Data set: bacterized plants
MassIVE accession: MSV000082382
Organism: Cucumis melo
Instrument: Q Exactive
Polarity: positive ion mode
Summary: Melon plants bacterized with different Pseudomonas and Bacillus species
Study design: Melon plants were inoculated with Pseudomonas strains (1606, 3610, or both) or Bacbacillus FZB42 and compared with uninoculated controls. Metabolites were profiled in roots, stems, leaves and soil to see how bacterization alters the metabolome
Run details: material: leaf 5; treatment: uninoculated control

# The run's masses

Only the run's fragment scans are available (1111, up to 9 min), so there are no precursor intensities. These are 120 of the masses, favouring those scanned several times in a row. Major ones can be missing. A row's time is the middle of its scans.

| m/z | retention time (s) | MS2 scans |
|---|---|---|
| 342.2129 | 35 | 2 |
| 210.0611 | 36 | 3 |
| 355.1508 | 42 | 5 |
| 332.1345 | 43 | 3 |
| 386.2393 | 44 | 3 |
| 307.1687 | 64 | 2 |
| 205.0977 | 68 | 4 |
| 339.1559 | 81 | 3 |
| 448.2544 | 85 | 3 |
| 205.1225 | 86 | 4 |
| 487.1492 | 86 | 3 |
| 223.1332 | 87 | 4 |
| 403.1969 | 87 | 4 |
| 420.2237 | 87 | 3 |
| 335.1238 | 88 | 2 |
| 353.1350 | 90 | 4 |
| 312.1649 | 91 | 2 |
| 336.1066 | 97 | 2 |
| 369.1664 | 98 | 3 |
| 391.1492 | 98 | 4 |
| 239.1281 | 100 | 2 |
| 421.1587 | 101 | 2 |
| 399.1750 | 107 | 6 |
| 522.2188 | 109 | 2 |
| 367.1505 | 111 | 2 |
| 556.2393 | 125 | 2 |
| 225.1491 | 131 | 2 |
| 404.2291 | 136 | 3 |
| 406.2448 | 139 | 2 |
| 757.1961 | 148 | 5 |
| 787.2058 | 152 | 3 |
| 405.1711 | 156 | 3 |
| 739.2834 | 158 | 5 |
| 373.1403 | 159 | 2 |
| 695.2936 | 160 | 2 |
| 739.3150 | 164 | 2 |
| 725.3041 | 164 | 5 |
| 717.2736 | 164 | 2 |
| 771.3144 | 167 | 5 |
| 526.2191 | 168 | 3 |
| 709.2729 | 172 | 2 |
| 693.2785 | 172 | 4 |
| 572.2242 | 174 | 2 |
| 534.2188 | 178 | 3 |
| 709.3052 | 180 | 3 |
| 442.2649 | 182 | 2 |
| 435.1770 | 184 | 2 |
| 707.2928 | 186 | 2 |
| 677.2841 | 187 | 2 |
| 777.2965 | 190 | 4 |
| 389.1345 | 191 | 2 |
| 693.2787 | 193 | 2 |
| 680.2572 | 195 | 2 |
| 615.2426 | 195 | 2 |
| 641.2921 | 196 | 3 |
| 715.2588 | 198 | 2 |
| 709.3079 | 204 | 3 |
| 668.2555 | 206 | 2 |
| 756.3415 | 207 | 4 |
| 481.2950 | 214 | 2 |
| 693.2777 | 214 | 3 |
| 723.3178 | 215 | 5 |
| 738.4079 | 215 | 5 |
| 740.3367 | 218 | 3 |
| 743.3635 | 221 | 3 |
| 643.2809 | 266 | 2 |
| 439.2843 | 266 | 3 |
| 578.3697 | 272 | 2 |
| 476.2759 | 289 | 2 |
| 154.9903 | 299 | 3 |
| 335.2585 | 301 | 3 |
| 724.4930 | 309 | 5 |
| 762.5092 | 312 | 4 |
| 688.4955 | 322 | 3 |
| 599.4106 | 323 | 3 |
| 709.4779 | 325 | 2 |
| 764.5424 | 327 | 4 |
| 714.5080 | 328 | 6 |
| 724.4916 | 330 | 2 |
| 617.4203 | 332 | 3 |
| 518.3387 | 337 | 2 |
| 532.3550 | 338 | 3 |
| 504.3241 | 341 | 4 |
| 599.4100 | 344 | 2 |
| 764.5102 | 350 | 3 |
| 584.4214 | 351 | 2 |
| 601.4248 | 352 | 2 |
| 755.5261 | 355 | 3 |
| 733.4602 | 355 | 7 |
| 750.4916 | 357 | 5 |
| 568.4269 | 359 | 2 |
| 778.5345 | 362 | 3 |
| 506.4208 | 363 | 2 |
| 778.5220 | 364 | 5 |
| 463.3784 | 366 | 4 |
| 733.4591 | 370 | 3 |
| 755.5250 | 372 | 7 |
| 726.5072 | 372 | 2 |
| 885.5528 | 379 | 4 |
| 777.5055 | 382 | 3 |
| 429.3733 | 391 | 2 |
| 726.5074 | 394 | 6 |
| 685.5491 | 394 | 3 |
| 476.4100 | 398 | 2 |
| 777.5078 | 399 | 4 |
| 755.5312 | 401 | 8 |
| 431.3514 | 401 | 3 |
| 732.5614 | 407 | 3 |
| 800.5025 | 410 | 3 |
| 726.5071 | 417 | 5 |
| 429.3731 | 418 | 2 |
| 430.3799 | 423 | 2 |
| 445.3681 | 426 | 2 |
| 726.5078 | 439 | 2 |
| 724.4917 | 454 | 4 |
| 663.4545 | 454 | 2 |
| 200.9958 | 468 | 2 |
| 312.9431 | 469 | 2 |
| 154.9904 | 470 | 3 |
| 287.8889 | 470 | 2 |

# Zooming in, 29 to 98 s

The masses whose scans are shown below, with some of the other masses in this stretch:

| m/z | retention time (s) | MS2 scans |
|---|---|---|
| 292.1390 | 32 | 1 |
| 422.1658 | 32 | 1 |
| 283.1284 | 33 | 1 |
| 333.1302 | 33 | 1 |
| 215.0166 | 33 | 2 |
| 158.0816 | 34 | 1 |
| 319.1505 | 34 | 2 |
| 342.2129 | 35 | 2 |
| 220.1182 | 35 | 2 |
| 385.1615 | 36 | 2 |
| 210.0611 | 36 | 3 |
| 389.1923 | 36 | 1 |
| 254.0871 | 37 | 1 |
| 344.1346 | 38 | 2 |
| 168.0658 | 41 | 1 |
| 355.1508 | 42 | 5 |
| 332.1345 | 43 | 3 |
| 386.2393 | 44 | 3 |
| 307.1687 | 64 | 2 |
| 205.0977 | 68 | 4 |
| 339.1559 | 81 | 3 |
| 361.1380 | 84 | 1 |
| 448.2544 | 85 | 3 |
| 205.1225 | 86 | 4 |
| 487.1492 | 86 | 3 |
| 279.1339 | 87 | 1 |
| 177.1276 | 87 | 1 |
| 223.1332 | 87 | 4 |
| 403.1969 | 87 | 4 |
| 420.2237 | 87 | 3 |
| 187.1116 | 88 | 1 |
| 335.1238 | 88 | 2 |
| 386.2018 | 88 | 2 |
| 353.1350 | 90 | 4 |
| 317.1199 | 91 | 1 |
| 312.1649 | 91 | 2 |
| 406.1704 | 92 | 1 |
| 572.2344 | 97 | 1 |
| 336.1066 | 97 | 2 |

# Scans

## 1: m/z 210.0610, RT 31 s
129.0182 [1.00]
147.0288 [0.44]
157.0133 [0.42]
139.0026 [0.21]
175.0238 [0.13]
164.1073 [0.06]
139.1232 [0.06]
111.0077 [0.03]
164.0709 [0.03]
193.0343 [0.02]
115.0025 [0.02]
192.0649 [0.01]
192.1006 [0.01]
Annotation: Level 2: Citric acid | C6H8O7 | [M+NH4]+ | O=C(O)CC(O)(CC(=O)O)C(=O)O. Class: Carboxylic acids and derivatives.
Assigned peaks:
- 111.0077 C5H3O3+
- 115.0025 C4H3O4+
- 129.0182 C5H5O4+
- 147.0288 C5H7O5+ loss of CH5NO2
- 157.0133 C6H5O5+ loss of 2 H2O + NH3
- 175.0238 C6H7O6+ loss of H2O + NH3
- 193.0343 C6H9O7+ loss of NH3

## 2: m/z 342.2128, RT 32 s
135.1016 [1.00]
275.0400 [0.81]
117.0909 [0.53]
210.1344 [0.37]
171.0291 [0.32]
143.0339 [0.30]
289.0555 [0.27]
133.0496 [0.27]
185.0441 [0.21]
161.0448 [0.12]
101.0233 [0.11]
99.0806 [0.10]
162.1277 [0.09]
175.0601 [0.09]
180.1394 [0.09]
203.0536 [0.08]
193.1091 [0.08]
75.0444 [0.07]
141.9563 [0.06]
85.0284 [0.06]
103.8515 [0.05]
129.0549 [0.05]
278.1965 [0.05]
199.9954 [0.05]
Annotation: Ion formula probably C14H32NO8+. The call may need more than this one scan.
Assigned peaks:
- 75.0444 C3H7O2+
- 85.0284 C4H5O2+
- 99.0806 C6H11O+
- 101.0233 C4H5O3+
- 117.0909 C6H13O2+
- 129.0549 C6H9O3+
- 133.0496 C5H9O4+
- 135.1016 C6H15O3+
- 143.0339 C6H7O4+
- 161.0448 C6H9O5+
- 162.1277 C11H16N+
- 171.0291 C7H7O5+
- 175.0601 C7H11O5+
- 185.0441 C8H9O5+
- 210.1344 C8H20NO5+
- 278.1965 C13H28NO5+ loss of CH2O2 + H2O

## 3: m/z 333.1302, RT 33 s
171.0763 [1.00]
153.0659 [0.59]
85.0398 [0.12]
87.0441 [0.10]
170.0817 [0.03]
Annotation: Formula candidates: C13H21N2O8+ 0.59; C14H25N2O3S2+ 0.33. Top candidate: [M+H]+ of C13H20N2O8. If C13H21N2O8+: assigned product ions: 171.0763 C7H11N2O3+, 153.0659 C7H9N2O2+, 87.0441 C4H7O2+, 85.0398 C3H5N2O+. Neutral losses: C6H10O5 to 171.0763, C6H12O6 to 153.0659.

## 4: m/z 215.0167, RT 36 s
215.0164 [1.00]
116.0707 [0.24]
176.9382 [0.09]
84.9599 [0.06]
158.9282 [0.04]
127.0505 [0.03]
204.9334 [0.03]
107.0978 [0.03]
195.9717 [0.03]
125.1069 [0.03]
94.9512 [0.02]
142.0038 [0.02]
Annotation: Elutes with scan 1, and the two masses fit one molecule, C6H8O7, as [M+NH4]+ there and [M+Na]+ here. The ion is then C6H8NaO7+.

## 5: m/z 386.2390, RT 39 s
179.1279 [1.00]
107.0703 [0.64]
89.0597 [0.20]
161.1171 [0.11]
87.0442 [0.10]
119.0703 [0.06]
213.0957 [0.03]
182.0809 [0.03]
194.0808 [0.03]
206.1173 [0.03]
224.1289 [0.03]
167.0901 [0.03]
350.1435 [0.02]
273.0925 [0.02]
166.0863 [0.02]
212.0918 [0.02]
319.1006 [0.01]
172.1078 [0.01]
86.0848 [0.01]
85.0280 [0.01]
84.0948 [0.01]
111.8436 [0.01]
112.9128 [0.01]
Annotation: Formula candidates: C16H36NO9+ 0.45. By mass alone: 161.1171 C8H17O3+, 119.0703 C5H11O3+, 107.0703 C4H11O3+, 89.0597 C4H9O2+, 87.0442 C4H7O2+. Possible markers: 89.0597 (polyethylene glycol unit).

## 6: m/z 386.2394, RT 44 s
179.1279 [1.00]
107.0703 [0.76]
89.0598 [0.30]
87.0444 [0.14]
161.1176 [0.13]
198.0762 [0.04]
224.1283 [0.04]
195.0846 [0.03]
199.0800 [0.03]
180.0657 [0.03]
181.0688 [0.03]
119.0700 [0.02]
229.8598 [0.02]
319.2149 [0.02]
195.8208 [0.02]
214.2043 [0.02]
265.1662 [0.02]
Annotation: Formula candidates: C16H36NO9+ 0.50. Top candidate: [M+NH4]+ of C16H32O9. If C16H36NO9+: assigned product ions: 198.0762 C9H12NO4+, 179.1279 C8H19O4+, 161.1176 C8H17O3+, 107.0703 C4H11O3+, 89.0598 C4H9O2+, 87.0444 C4H7O2+.

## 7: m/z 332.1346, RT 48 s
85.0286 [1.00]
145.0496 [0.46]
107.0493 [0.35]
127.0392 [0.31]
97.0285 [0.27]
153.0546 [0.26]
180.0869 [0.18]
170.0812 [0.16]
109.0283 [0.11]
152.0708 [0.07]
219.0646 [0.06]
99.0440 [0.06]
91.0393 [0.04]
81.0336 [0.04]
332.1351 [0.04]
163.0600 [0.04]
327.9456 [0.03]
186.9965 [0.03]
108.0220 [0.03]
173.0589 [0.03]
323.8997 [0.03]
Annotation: Tentatively O=C(O)Cc1ccc(OC2OC(CO)C(O)C(O)C2O)cc1 or a related isomer (C14H18O8, [M+NH4]+). Likely class: Organooxygen compounds.
Chance of each structure for C14H18O8 [M+NH4]+:
- O=C(O)Cc1ccc(OC2OC(CO)C(O)C(O)C2O)cc1 0.25
- O=C(Cc1ccc(O)cc1)OC1OC(CO)C(O)C(O)C1O (in silico) 0.05
- 2-Hydroxyphenylacetic acid O-b-glucoside, O=C(O)Cc1ccccc1OC1OC(CO)C(O)C(O)C1O 0.04
- Mandelic acid O-Glucopyranoside, O=C(O)C(OC1OC(CO)C(O)C(O)C1O)c1ccccc1 0.04
- other 0.62
Assigned peaks:
- 81.0336 C5H5O+
- 85.0286 C4H5O2+
- 91.0393 C3H7O3+
- 97.0285 C5H5O2+
- 99.0440 C5H7O2+
- 107.0493 C7H7O+
- 109.0283 C6H5O2+
- 127.0392 C6H7O3+
- 145.0496 C6H9O4+
- 152.0708 C8H10NO2+
- 153.0546 C8H9O3+
- 170.0812 C8H12NO3+
- 180.0869 C6H14NO5+
- 219.0646 C12H11O4+
- 332.1351 C14H22NO8+ precursor

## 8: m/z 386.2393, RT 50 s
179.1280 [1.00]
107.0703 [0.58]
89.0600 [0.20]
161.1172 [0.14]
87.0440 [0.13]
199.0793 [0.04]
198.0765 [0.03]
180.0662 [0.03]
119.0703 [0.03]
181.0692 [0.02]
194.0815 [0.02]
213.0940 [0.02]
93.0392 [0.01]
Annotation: Formula candidates: C16H36NO9+ 0.79. Top candidate: [M+NH4]+ of C16H32O9. If C16H36NO9+: assigned product ions: 179.1280 C8H19O4+, 161.1172 C8H17O3+, 107.0703 C4H11O3+, 89.0600 C4H9O2+, 87.0440 C4H7O2+.

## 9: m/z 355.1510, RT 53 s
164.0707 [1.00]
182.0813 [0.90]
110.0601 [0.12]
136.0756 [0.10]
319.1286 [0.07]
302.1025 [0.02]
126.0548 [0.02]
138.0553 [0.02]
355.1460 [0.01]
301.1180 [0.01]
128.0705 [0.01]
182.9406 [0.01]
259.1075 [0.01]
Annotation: Ion formula probably C16H23N2O7+. Another ion of the same compound would help confirm this.
Assigned peaks:
- 110.0601 C6H8NO+
- 136.0756 C8H10NO+
- 164.0707 C9H10NO2+
- 182.0813 C9H12NO3+
- 319.1286 C16H19N2O5+ loss of 2 H2O
- 355.1460 C16H23N2O7+ precursor

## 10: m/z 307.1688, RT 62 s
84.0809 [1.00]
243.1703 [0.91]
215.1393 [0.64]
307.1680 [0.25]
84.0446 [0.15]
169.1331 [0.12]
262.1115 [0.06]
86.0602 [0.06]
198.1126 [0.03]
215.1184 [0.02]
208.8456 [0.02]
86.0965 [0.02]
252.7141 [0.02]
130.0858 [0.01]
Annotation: Formula candidates: C13H27N2O4S+ 0.80. Top candidate: [M+H]+ of C13H26N2O4S. If C13H27N2O4S+: fragments: 262.1115 C11H20NO4S+, 243.1703 C12H23N2O3+, 215.1393 C10H19N2O3+, 169.1331 C9H17N2O+, 86.0602 C4H8NO+, 84.0809 C5H10N+, 84.0446 C4H6NO+.

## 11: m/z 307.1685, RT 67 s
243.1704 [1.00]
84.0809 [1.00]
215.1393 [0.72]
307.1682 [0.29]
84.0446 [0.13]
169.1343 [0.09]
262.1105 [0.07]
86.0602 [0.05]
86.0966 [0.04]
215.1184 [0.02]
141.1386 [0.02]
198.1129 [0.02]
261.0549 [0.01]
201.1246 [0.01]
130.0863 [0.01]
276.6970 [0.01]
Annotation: Formula candidates: C13H27N2O4S+ 0.72. Top candidate: [M+H]+ of C13H26N2O4S. If C13H27N2O4S+: peaks explained: 262.1105 C11H20NO4S+, 243.1704 C12H23N2O3+, 215.1393 C10H19N2O3+, 169.1343 C9H17N2O+, 86.0602 C4H8NO+, 84.0809 C5H10N+, 84.0446 C4H6NO+.

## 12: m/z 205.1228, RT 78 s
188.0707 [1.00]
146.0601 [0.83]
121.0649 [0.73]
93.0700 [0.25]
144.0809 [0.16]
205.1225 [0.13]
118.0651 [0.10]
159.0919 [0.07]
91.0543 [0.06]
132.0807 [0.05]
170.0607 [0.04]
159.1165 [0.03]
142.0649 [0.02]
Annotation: Ion formula C13H17O2+; adduct and structure open. A better scan would help confirm this. Much of the strong signal is not assigned to this ion.

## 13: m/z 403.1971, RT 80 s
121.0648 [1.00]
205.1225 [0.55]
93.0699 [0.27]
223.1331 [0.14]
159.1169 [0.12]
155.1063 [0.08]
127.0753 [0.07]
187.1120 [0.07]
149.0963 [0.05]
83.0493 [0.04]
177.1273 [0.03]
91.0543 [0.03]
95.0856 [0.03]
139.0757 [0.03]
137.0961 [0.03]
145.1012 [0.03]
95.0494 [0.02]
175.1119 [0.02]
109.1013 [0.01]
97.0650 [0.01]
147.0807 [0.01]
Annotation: Ion C19H31O9+, likely [M+H]+ of C19H30O9; structure open.
Assigned peaks:
- 83.0493 C5H7O+
- 93.0699 C7H9+
- 121.0648 C8H9O+
- 127.0753 C7H11O2+
- 149.0963 C10H13O+
- 155.1063 C9H15O2+
- 159.1169 C12H15+
- 187.1120 C13H15O+
- 205.1225 C13H17O2+
- 223.1331 C13H19O3+

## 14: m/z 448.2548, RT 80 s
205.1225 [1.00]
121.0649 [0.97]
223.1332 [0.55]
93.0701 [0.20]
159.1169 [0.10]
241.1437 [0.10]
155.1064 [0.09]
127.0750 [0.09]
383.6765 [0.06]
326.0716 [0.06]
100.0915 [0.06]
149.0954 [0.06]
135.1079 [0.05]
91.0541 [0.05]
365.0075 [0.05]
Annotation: Ion formula probably C21H38NO9+.
Assigned peaks:
- 91.0541 C7H7+
- 93.0701 C7H9+
- 121.0649 C8H9O+
- 127.0750 C7H11O2+
- 149.0954 C10H13O+
- 155.1064 C9H15O2+
- 159.1169 C12H15+
- 205.1225 C13H17O2+
- 223.1332 C13H19O3+
- 241.1437 C13H21O4+

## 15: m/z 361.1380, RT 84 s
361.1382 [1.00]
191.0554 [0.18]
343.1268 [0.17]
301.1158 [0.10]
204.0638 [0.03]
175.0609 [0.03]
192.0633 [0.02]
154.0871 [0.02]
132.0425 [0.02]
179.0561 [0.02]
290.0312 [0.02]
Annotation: Ion C16H22N2NaO6+, likely [M+Na]+ of C16H22N2O6; structure open. Another ion of the same compound would help confirm this.
Assigned peaks:
- 132.0425 C6H7NNaO+
- 154.0871 C8H12NO2+
- 175.0609 C7H11O5+
- 179.0561 C6H11O6+
- 191.0554 C7H11O6+
- 192.0633 C8H11NNaO3+
- 204.0638 C9H11NNaO3+
- 301.1158 C14H18N2NaO4+ loss of C2H4O2
- 343.1268 C16H20N2NaO5+ loss of H2O
- 361.1382 C16H22N2NaO6+ precursor

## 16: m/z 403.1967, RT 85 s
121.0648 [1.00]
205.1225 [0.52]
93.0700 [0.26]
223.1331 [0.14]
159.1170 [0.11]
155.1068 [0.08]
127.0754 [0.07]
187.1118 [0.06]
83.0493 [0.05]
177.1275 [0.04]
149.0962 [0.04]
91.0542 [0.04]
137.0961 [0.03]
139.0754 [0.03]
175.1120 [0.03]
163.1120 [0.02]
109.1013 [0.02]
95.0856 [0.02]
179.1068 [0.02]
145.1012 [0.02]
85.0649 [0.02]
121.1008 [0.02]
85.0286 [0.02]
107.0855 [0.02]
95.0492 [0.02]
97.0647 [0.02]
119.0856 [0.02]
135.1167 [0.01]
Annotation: Ion C19H31O9+, likely [M+H]+ of C19H30O9; structure open.
Assigned peaks:
- 83.0493 C5H7O+
- 93.0700 C7H9+
- 121.0648 C8H9O+
- 127.0754 C7H11O2+
- 155.1068 C9H15O2+
- 159.1170 C12H15+
- 177.1275 C12H17O+
- 187.1118 C13H15O+
- 205.1225 C13H17O2+
- 223.1331 C13H19O3+

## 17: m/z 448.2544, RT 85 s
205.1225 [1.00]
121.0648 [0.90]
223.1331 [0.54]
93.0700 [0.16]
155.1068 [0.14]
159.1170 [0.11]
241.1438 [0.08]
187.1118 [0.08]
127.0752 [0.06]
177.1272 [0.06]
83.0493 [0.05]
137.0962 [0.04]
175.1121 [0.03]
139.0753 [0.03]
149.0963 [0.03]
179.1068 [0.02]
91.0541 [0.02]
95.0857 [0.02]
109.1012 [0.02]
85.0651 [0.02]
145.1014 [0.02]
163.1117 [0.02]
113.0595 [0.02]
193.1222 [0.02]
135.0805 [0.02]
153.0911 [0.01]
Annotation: Ion formula probably C21H38NO9+.
Assigned peaks:
- 83.0493 C5H7O+
- 93.0700 C7H9+
- 121.0648 C8H9O+
- 127.0752 C7H11O2+
- 155.1068 C9H15O2+
- 159.1170 C12H15+
- 177.1272 C12H17O+
- 187.1118 C13H15O+
- 205.1225 C13H17O2+
- 223.1331 C13H19O3+
- 241.1438 C13H21O4+

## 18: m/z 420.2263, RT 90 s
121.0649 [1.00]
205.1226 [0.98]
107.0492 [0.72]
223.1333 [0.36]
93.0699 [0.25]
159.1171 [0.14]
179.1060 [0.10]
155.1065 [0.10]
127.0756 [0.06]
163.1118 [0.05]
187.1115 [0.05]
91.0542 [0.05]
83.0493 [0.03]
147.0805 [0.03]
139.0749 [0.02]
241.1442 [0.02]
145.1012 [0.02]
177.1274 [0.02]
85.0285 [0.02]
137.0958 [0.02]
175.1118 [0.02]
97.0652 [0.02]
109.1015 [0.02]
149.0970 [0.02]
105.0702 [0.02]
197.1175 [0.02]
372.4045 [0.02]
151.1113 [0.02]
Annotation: Elutes with scan 13, and the two masses fit one molecule, C19H30O9, as [M+H]+ there and [M+NH4]+ here. From this scan alone: By mass alone: 163.1118 C11H15O+, 159.1171 C12H15+, 155.1065 C9H15O2+, 127.0756 C7H11O2+, 121.0649 C8H9O+, 107.0492 C7H7O+, 93.0699 C7H9+.

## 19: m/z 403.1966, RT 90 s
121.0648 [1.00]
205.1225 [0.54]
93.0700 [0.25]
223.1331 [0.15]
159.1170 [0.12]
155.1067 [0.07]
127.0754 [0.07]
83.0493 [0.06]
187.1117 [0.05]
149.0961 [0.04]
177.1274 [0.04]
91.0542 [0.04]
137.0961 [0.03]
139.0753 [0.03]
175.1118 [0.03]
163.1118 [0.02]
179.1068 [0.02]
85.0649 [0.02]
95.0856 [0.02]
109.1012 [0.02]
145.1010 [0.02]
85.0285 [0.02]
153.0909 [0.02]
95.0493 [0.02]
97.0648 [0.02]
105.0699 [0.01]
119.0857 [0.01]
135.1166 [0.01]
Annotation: Ion C19H31O9+, likely [M+H]+ of C19H30O9; structure open.
Assigned peaks:
- 83.0493 C5H7O+
- 93.0700 C7H9+
- 121.0648 C8H9O+
- 127.0754 C7H11O2+
- 149.0961 C10H13O+
- 155.1067 C9H15O2+
- 159.1170 C12H15+
- 187.1117 C13H15O+
- 205.1225 C13H17O2+
- 223.1331 C13H19O3+

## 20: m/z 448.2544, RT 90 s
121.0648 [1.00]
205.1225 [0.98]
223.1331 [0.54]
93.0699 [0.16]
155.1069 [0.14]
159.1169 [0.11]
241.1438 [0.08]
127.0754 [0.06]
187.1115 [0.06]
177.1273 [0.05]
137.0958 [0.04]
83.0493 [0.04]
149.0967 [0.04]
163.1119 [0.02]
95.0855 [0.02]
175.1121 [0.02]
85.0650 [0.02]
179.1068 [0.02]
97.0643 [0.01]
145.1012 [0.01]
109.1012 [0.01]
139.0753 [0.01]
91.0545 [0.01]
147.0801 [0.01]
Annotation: Ion formula probably C21H38NO9+.
Assigned peaks:
- 83.0493 C5H7O+
- 93.0699 C7H9+
- 121.0648 C8H9O+
- 127.0754 C7H11O2+
- 137.0958 C9H13O+
- 155.1069 C9H15O2+
- 159.1169 C12H15+
- 177.1273 C12H17O+
- 187.1115 C13H15O+
- 205.1225 C13H17O2+
- 223.1331 C13H19O3+
- 241.1438 C13H21O4+

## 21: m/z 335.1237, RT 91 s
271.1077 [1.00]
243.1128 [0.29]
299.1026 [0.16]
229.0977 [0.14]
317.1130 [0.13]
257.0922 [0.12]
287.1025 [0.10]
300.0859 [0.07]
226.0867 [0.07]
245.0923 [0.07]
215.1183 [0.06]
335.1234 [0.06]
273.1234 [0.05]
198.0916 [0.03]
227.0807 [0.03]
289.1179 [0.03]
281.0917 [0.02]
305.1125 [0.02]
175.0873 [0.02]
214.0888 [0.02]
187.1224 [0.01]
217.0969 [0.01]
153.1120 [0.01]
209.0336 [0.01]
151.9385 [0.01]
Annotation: Ion C16H19N2O6+, likely [M+H]+ of C16H18N2O6; structure open.
Assigned peaks:
- 215.1183 C13H15N2O+
- 226.0867 C14H12NO2+
- 229.0977 C13H13N2O2+
- 243.1128 C14H15N2O2+ loss of C2H4O4
- 245.0923 C13H13N2O3+ loss of C3H6O3
- 257.0922 C14H13N2O3+ loss of C2H6O3
- 271.1077 C15H15N2O3+ loss of CH2O2 + H2O
- 273.1234 C15H17N2O3+ loss of CH2O3
- 287.1025 C15H15N2O4+ loss of CH4O2
- 299.1026 C16H15N2O4+ loss of 2 H2O
- 300.0859 C16H14NO5+ loss of H2O + NH3
- 317.1130 C16H17N2O5+ loss of H2O
- 335.1234 C16H19N2O6+ precursor

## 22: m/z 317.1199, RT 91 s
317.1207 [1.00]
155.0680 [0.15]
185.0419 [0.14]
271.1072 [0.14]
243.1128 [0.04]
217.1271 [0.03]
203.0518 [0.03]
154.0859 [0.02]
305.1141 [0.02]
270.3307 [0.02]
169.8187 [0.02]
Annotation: Ion C12H22NaO8+, likely [M+Na]+ of C12H22O8; structure open.
Assigned peaks:
- 155.0680 C6H12NaO3+
- 185.0419 C6H10NaO5+
- 203.0518 C6H12NaO6+
- 317.1207 C12H22NaO8+ precursor

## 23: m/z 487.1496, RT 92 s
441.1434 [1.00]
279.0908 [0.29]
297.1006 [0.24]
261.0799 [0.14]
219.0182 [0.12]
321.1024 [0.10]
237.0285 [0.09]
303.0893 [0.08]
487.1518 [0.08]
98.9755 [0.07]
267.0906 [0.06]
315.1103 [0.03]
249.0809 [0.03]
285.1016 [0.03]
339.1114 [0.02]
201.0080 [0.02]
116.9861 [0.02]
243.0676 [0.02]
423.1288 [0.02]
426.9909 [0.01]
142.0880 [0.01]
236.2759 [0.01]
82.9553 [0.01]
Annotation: Formula candidates: C19H27N4O9S+ 0.36. Neutral losses: CH2O2 to 441.1434.

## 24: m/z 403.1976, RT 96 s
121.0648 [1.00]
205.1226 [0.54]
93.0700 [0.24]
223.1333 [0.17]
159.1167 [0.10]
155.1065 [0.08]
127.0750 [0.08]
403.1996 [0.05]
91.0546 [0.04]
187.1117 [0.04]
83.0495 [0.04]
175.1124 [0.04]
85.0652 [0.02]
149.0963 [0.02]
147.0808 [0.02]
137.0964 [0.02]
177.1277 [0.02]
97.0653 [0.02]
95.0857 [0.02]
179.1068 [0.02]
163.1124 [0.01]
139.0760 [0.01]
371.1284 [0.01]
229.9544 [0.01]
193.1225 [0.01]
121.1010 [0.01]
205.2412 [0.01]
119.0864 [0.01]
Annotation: Ion C19H31O9+, likely [M+H]+ of C19H30O9; structure open.
Assigned peaks:
- 83.0495 C5H7O+
- 91.0546 C7H7+
- 93.0700 C7H9+
- 121.0648 C8H9O+
- 127.0750 C7H11O2+
- 155.1065 C9H15O2+
- 159.1167 C12H15+
- 187.1117 C13H15O+
- 205.1226 C13H17O2+
- 223.1333 C13H19O3+
- 403.1996 C19H31O9+ precursor

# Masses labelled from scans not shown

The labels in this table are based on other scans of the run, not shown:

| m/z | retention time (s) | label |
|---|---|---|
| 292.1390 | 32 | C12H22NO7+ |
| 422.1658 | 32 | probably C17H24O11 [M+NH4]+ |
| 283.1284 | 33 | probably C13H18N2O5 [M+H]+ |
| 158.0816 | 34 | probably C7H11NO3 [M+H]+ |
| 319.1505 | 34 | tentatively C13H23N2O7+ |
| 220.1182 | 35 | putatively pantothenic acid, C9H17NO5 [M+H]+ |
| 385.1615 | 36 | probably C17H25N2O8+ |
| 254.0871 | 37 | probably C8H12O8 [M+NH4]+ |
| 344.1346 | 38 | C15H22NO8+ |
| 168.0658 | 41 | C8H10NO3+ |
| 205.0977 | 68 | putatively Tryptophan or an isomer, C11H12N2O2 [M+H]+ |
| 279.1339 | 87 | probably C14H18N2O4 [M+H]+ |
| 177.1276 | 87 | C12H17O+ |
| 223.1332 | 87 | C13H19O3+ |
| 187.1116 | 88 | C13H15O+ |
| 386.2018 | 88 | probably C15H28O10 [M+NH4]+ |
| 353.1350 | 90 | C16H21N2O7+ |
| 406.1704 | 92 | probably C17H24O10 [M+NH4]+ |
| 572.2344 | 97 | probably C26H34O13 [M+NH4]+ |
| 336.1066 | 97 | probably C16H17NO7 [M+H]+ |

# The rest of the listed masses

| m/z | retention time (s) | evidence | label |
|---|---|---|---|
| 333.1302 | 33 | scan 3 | no label |
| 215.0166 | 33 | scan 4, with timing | probably [M+Na]+ of the molecule that gives 210.0611 (putatively Citric acid) |
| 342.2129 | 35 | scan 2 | tentatively C14H32NO8+ |
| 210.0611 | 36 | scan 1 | putatively Citric acid, C6H8O7 [M+NH4]+ |
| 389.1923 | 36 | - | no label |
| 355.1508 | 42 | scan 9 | tentatively C16H23N2O7+ |
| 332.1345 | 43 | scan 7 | tentatively O=C(O)Cc1ccc(OC2OC(CO)C(O)C(O)C2O)cc1 or an isomer, C14H18O8 [M+NH4]+ |
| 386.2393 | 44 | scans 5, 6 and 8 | no label |
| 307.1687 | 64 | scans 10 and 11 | no label |
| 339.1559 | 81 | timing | probably [M+H]+ of the molecule that gives 361.1380 (C16H22N2O6) |
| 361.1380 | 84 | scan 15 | probably C16H22N2O6 [M+Na]+ |
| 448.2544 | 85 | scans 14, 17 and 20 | tentatively C21H38NO9+ |
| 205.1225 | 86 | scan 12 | probably C13H17O2+ (the spectrum may be mixed) |
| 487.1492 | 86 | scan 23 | no label |
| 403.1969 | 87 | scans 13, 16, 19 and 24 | probably C19H30O9 [M+H]+ |
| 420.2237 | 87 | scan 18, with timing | probably [M+NH4]+ of the molecule that gives 403.1969 (C19H30O9) |
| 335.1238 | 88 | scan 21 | probably C16H18N2O6 [M+H]+ |
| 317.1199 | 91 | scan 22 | probably C12H22O8 [M+Na]+ |
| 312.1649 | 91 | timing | probably [M+NH4]+ of the molecule that gives 317.1199 (C12H22O8) |

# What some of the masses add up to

- At 36 s, 2 masses probably come from one molecule, putatively Citric acid (C6H8O7): 210.0611 [M+NH4]+ and 215.0166 [M+Na]+.
- At 84 s, 2 masses probably come from one molecule, C16H22N2O6: 361.1380 [M+Na]+ and 339.1559 [M+H]+.
- At 87 s, 2 masses probably come from one molecule, C19H30O9: 403.1969 [M+H]+ and 420.2237 [M+NH4]+.
- At 91 s, 2 masses probably come from one molecule, C12H22O8: 317.1199 [M+Na]+ and 312.1649 [M+NH4]+.